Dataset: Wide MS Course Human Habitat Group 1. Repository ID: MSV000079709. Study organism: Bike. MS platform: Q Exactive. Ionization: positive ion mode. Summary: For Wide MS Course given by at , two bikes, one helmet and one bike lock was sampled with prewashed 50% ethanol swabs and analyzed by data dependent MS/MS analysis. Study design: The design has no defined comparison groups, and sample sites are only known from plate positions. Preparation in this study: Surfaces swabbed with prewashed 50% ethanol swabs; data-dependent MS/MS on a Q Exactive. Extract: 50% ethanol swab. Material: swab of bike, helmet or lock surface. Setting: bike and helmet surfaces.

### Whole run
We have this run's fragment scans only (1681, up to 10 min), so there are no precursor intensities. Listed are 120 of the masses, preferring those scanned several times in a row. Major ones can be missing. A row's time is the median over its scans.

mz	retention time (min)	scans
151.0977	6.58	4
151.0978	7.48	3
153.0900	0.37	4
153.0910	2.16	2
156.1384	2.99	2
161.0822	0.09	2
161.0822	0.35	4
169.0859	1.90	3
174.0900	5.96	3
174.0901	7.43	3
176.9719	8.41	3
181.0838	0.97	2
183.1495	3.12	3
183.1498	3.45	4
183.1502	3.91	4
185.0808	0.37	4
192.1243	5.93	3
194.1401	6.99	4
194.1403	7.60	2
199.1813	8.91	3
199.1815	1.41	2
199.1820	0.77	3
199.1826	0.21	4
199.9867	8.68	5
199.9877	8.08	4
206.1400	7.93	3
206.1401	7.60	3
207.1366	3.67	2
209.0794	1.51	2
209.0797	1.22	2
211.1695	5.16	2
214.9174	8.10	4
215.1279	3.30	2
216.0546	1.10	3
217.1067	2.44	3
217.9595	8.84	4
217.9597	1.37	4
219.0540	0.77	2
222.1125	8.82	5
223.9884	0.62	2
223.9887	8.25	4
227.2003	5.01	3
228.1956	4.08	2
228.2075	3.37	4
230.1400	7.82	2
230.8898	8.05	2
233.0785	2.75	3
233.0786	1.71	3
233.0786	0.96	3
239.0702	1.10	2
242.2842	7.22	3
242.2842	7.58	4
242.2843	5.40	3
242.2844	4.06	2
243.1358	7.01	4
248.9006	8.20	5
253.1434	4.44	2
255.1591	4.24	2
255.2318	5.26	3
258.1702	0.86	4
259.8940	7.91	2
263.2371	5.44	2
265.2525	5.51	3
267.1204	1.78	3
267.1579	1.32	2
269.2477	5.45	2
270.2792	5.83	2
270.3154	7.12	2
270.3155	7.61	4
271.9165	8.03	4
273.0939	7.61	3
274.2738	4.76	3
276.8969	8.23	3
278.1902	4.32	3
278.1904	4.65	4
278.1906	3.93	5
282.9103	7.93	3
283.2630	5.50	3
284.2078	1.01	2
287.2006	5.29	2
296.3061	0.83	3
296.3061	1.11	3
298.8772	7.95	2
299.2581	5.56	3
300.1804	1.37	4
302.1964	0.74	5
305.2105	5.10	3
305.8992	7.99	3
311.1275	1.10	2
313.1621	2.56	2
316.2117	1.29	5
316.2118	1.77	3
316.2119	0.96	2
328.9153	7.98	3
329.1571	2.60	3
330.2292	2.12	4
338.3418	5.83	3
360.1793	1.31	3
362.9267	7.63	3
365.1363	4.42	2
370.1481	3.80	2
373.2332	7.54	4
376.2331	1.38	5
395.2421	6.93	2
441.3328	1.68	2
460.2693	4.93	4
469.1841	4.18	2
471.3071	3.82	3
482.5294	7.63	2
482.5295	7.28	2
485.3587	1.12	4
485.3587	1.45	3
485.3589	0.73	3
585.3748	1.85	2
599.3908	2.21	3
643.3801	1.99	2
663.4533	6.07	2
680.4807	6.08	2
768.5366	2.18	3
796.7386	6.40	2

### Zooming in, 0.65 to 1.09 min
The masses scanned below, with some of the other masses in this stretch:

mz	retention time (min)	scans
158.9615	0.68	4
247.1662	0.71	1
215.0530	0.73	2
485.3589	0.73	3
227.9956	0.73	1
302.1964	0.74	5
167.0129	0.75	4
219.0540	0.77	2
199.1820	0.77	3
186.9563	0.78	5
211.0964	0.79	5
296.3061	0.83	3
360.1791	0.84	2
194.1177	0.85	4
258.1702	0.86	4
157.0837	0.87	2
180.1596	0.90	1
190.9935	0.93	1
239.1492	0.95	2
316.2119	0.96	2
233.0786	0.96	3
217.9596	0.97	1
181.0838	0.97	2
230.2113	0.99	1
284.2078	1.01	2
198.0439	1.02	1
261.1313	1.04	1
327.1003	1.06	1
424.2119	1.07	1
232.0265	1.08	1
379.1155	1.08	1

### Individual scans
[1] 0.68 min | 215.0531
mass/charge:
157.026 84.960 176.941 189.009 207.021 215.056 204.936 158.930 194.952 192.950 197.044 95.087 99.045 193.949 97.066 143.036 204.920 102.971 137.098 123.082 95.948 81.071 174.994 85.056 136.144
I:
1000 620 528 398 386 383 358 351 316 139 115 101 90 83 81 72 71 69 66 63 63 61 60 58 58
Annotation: Ion formula probably C7H12NaO6+. Some main peaks are unassigned, so the spectrum may be mixed.

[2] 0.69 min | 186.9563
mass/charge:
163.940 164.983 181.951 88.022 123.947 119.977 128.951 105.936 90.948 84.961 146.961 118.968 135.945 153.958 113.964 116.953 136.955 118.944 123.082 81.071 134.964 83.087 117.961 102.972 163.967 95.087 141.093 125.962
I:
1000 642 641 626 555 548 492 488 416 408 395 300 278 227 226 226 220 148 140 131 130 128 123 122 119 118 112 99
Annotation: Likely inorganic or metal-containing ion. Confidence 0.80.

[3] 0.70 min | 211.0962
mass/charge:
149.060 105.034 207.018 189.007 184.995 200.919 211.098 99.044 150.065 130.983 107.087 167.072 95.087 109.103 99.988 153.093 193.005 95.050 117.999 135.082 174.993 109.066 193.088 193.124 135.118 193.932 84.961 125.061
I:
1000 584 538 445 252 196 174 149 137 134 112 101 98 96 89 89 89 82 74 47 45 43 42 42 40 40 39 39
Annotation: Likely formula C11H14O4 ([M+H]+, ion C11H15O4+). Some main peaks are unassigned, so the spectrum may be mixed.

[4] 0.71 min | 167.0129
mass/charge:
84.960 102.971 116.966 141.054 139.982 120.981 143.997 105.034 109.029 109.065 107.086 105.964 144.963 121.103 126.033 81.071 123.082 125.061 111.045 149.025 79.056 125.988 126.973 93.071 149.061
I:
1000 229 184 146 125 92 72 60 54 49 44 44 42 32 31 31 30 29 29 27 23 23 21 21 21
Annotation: Likely inorganic or metal-containing ion. Confidence 0.80.

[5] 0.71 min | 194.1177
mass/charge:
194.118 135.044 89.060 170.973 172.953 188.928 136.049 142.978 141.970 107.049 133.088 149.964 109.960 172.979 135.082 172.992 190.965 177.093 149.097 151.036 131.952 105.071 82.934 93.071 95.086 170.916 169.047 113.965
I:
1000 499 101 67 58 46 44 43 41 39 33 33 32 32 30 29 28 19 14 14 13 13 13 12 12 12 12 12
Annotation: Ion formula C11H16NO2+; adduct and structure open. A better scan would help confirm this. Confidence 0.94.
Assigned peaks: 107.049: C7H7O+ (C4H9NO lost) | 135.044: C8H7O2+ (C3H9N lost) | 194.118: C11H16NO2+ (precursor)

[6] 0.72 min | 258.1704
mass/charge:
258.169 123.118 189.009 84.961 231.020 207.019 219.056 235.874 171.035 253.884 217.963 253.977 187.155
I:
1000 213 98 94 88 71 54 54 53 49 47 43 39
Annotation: Ion formula probably C13H24NO4+. A better scan would help confirm this.

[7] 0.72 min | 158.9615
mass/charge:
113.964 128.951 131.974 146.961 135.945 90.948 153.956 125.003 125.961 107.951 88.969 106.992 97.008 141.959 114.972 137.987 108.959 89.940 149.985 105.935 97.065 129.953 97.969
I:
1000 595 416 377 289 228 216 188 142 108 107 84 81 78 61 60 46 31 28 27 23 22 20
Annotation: Likely salt cluster ion. Confidence 0.80.

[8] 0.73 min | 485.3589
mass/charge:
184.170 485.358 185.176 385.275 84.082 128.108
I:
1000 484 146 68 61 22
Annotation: Ion formula probably C26H49N2O6+. Confidence 0.50.
Assigned peaks: 84.082: C5H10N+ | 184.170: C11H22NO+ | 385.275: C25H37O3+ | 485.358: C26H49N2O6+ (precursor)
Ranked candidates for C26H48N2O6 [M+H]+: CC1(C)CC(O)CC(C)(C)N1CCOC(=O)CCC(=O)OCCN1C(C)(C)CC(O)CC1(C)C (in silico) (16%) | not listed (84%)

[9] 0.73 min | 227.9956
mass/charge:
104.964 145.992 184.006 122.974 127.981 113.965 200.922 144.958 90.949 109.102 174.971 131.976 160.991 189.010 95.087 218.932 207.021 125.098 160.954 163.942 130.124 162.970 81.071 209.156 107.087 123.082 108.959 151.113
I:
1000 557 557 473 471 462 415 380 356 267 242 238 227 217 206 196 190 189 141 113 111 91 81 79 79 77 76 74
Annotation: Likely inorganic or metal-containing ion. Confidence 0.80.

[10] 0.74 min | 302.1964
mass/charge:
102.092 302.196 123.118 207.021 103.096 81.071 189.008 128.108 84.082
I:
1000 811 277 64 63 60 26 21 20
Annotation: Tentatively CC1(C)CC(OC(=O)CCC(=O)O)CC(C)(C)N1CCO (C15H27NO5, [M+H]+). A better scan would help confirm this. Confidence 0.66.
Assigned peaks: 102.092: C5H12NO+ | 302.196: C15H28NO5+ (precursor)
Ranked candidates for C15H27NO5 [M+H]+: CC1(C)CC(OC(=O)CCC(=O)O)CC(C)(C)N1CCO (66%) | not listed (34%)

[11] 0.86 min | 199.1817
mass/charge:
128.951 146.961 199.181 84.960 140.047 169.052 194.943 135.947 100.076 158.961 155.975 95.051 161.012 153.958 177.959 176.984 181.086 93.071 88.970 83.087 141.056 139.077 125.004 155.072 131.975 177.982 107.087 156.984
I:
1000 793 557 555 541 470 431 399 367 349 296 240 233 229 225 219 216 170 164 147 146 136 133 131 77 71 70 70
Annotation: By mass alone: 100.076 C5H10NO+.

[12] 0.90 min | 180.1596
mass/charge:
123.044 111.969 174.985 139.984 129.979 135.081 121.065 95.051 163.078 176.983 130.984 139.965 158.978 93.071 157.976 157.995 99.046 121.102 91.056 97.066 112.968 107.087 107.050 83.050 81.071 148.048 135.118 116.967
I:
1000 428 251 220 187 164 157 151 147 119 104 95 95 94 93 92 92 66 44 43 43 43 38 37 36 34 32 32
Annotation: Not annotated.

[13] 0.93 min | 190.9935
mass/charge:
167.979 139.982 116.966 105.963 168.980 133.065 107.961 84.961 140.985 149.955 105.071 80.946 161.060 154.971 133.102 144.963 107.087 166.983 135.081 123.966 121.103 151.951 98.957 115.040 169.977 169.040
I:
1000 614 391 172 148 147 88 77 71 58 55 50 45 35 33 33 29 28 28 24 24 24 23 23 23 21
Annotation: Likely inorganic or metal-containing ion. Confidence 0.80.

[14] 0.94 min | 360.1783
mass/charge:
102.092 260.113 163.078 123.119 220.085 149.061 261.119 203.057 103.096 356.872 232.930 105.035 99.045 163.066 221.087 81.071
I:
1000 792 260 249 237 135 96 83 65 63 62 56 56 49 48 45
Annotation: By mass alone: 102.092 C5H12NO+, 99.045 C5H7O2+.

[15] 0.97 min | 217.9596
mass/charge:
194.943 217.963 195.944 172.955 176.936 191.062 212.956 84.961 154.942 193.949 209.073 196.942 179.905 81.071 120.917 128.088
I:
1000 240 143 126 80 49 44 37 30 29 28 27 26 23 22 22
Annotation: Likely inorganic or metal-containing ion. Confidence 0.80.

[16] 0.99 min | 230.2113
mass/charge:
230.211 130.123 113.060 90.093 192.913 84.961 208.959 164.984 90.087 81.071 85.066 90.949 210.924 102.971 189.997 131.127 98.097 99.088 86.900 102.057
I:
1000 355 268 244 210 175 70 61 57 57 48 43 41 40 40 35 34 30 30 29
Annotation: Likely formula C13H27NO2 ([M+H]+, ion C13H28NO2+).

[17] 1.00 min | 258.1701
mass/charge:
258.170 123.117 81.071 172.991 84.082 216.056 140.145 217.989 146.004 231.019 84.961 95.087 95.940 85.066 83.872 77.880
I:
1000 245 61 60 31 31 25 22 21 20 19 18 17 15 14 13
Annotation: Ion formula probably C13H24NO4+. A better scan would help confirm this. Confidence 0.72.
Assigned peaks: 81.071: C6H9+ | 84.082: C5H10N+ | 85.066: C5H9O+ | 95.087: C7H11+ | 123.117: C9H15+ | 140.145: C9H18N+ | 258.170: C13H24NO4+ (precursor)

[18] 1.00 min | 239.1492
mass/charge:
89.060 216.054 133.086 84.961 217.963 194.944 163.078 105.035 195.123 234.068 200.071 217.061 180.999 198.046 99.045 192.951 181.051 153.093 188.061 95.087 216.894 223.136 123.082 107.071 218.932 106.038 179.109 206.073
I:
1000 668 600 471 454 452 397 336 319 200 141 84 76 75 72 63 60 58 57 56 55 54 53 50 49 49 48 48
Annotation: [M+H]+ of C10H22O6, probably pentaethylene glycol, OCCOCCOCCOCCOCCO. Some main peaks are unassigned, so the spectrum may be mixed.

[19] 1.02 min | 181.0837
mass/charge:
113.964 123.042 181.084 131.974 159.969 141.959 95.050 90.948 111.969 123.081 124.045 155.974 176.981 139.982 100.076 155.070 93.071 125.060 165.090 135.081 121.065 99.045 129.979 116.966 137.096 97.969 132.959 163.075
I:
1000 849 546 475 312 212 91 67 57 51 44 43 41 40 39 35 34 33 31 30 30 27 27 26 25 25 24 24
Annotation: Ion formula probably C8H14NaO3+. This ion alone may not settle the call. Some main peaks are unassigned, so the spectrum may be mixed.

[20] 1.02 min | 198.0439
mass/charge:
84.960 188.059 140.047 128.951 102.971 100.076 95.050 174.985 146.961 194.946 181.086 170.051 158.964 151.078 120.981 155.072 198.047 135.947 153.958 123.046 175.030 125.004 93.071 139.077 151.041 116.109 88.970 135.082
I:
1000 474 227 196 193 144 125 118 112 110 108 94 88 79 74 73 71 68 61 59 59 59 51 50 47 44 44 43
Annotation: By mass alone: 100.076 C5H10NO+, 95.050 C6H7O+.

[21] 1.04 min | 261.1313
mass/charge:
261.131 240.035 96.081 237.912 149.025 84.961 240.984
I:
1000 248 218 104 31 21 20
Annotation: Ion formula C10H22NaO6+; adduct and structure open. This ion alone may not settle the call.

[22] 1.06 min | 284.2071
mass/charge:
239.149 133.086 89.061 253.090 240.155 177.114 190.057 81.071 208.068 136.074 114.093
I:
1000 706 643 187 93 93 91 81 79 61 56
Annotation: Ion formula C12H30NO6+; adduct and structure open. A better scan would help confirm this.

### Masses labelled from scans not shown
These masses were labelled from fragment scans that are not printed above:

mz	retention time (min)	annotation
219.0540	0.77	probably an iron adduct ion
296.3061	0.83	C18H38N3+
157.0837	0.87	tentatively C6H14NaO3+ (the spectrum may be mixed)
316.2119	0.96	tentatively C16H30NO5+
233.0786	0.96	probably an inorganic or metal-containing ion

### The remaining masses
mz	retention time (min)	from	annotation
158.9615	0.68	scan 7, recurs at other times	probably a salt cluster ion (perhaps background, or a peak's tail)
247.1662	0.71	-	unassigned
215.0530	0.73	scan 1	tentatively C7H12NaO6+ (the spectrum may be mixed)
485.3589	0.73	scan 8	tentatively C26H49N2O6+
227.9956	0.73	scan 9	probably an inorganic or metal-containing ion
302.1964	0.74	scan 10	tentatively CC1(C)CC(OC(=O)CCC(=O)O)CC(C)(C)N1CCO, C15H27NO5 [M+H]+, usually a lab contaminant
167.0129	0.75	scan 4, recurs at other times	probably an inorganic or metal-containing ion (perhaps background, or a peak's tail)
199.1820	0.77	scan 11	unassigned
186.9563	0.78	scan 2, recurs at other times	probably an inorganic or metal-containing ion (perhaps background, or a peak's tail)
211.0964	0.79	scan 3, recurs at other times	probably C11H14O4 [M+H]+ (the spectrum may be mixed) (perhaps background, or a peak's tail)
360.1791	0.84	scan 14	unassigned
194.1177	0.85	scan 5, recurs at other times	probably C11H16NO2+ (perhaps background, or a peak's tail)
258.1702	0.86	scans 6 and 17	tentatively C13H24NO4+
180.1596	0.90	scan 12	unassigned
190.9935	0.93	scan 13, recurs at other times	probably an inorganic or metal-containing ion (perhaps background, or a peak's tail)
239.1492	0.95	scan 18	likely pentaethylene glycol, C10H22O6 [M+H]+ (the spectrum may be mixed), usually a lab contaminant
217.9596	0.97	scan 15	probably an inorganic or metal-containing ion
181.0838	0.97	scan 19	tentatively C8H14NaO3+ (the spectrum may be mixed)
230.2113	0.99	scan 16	probably C13H27NO2 [M+H]+
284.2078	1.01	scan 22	probably C12H30NO6+
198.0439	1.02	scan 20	unassigned
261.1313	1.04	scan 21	probably C10H22NaO6+
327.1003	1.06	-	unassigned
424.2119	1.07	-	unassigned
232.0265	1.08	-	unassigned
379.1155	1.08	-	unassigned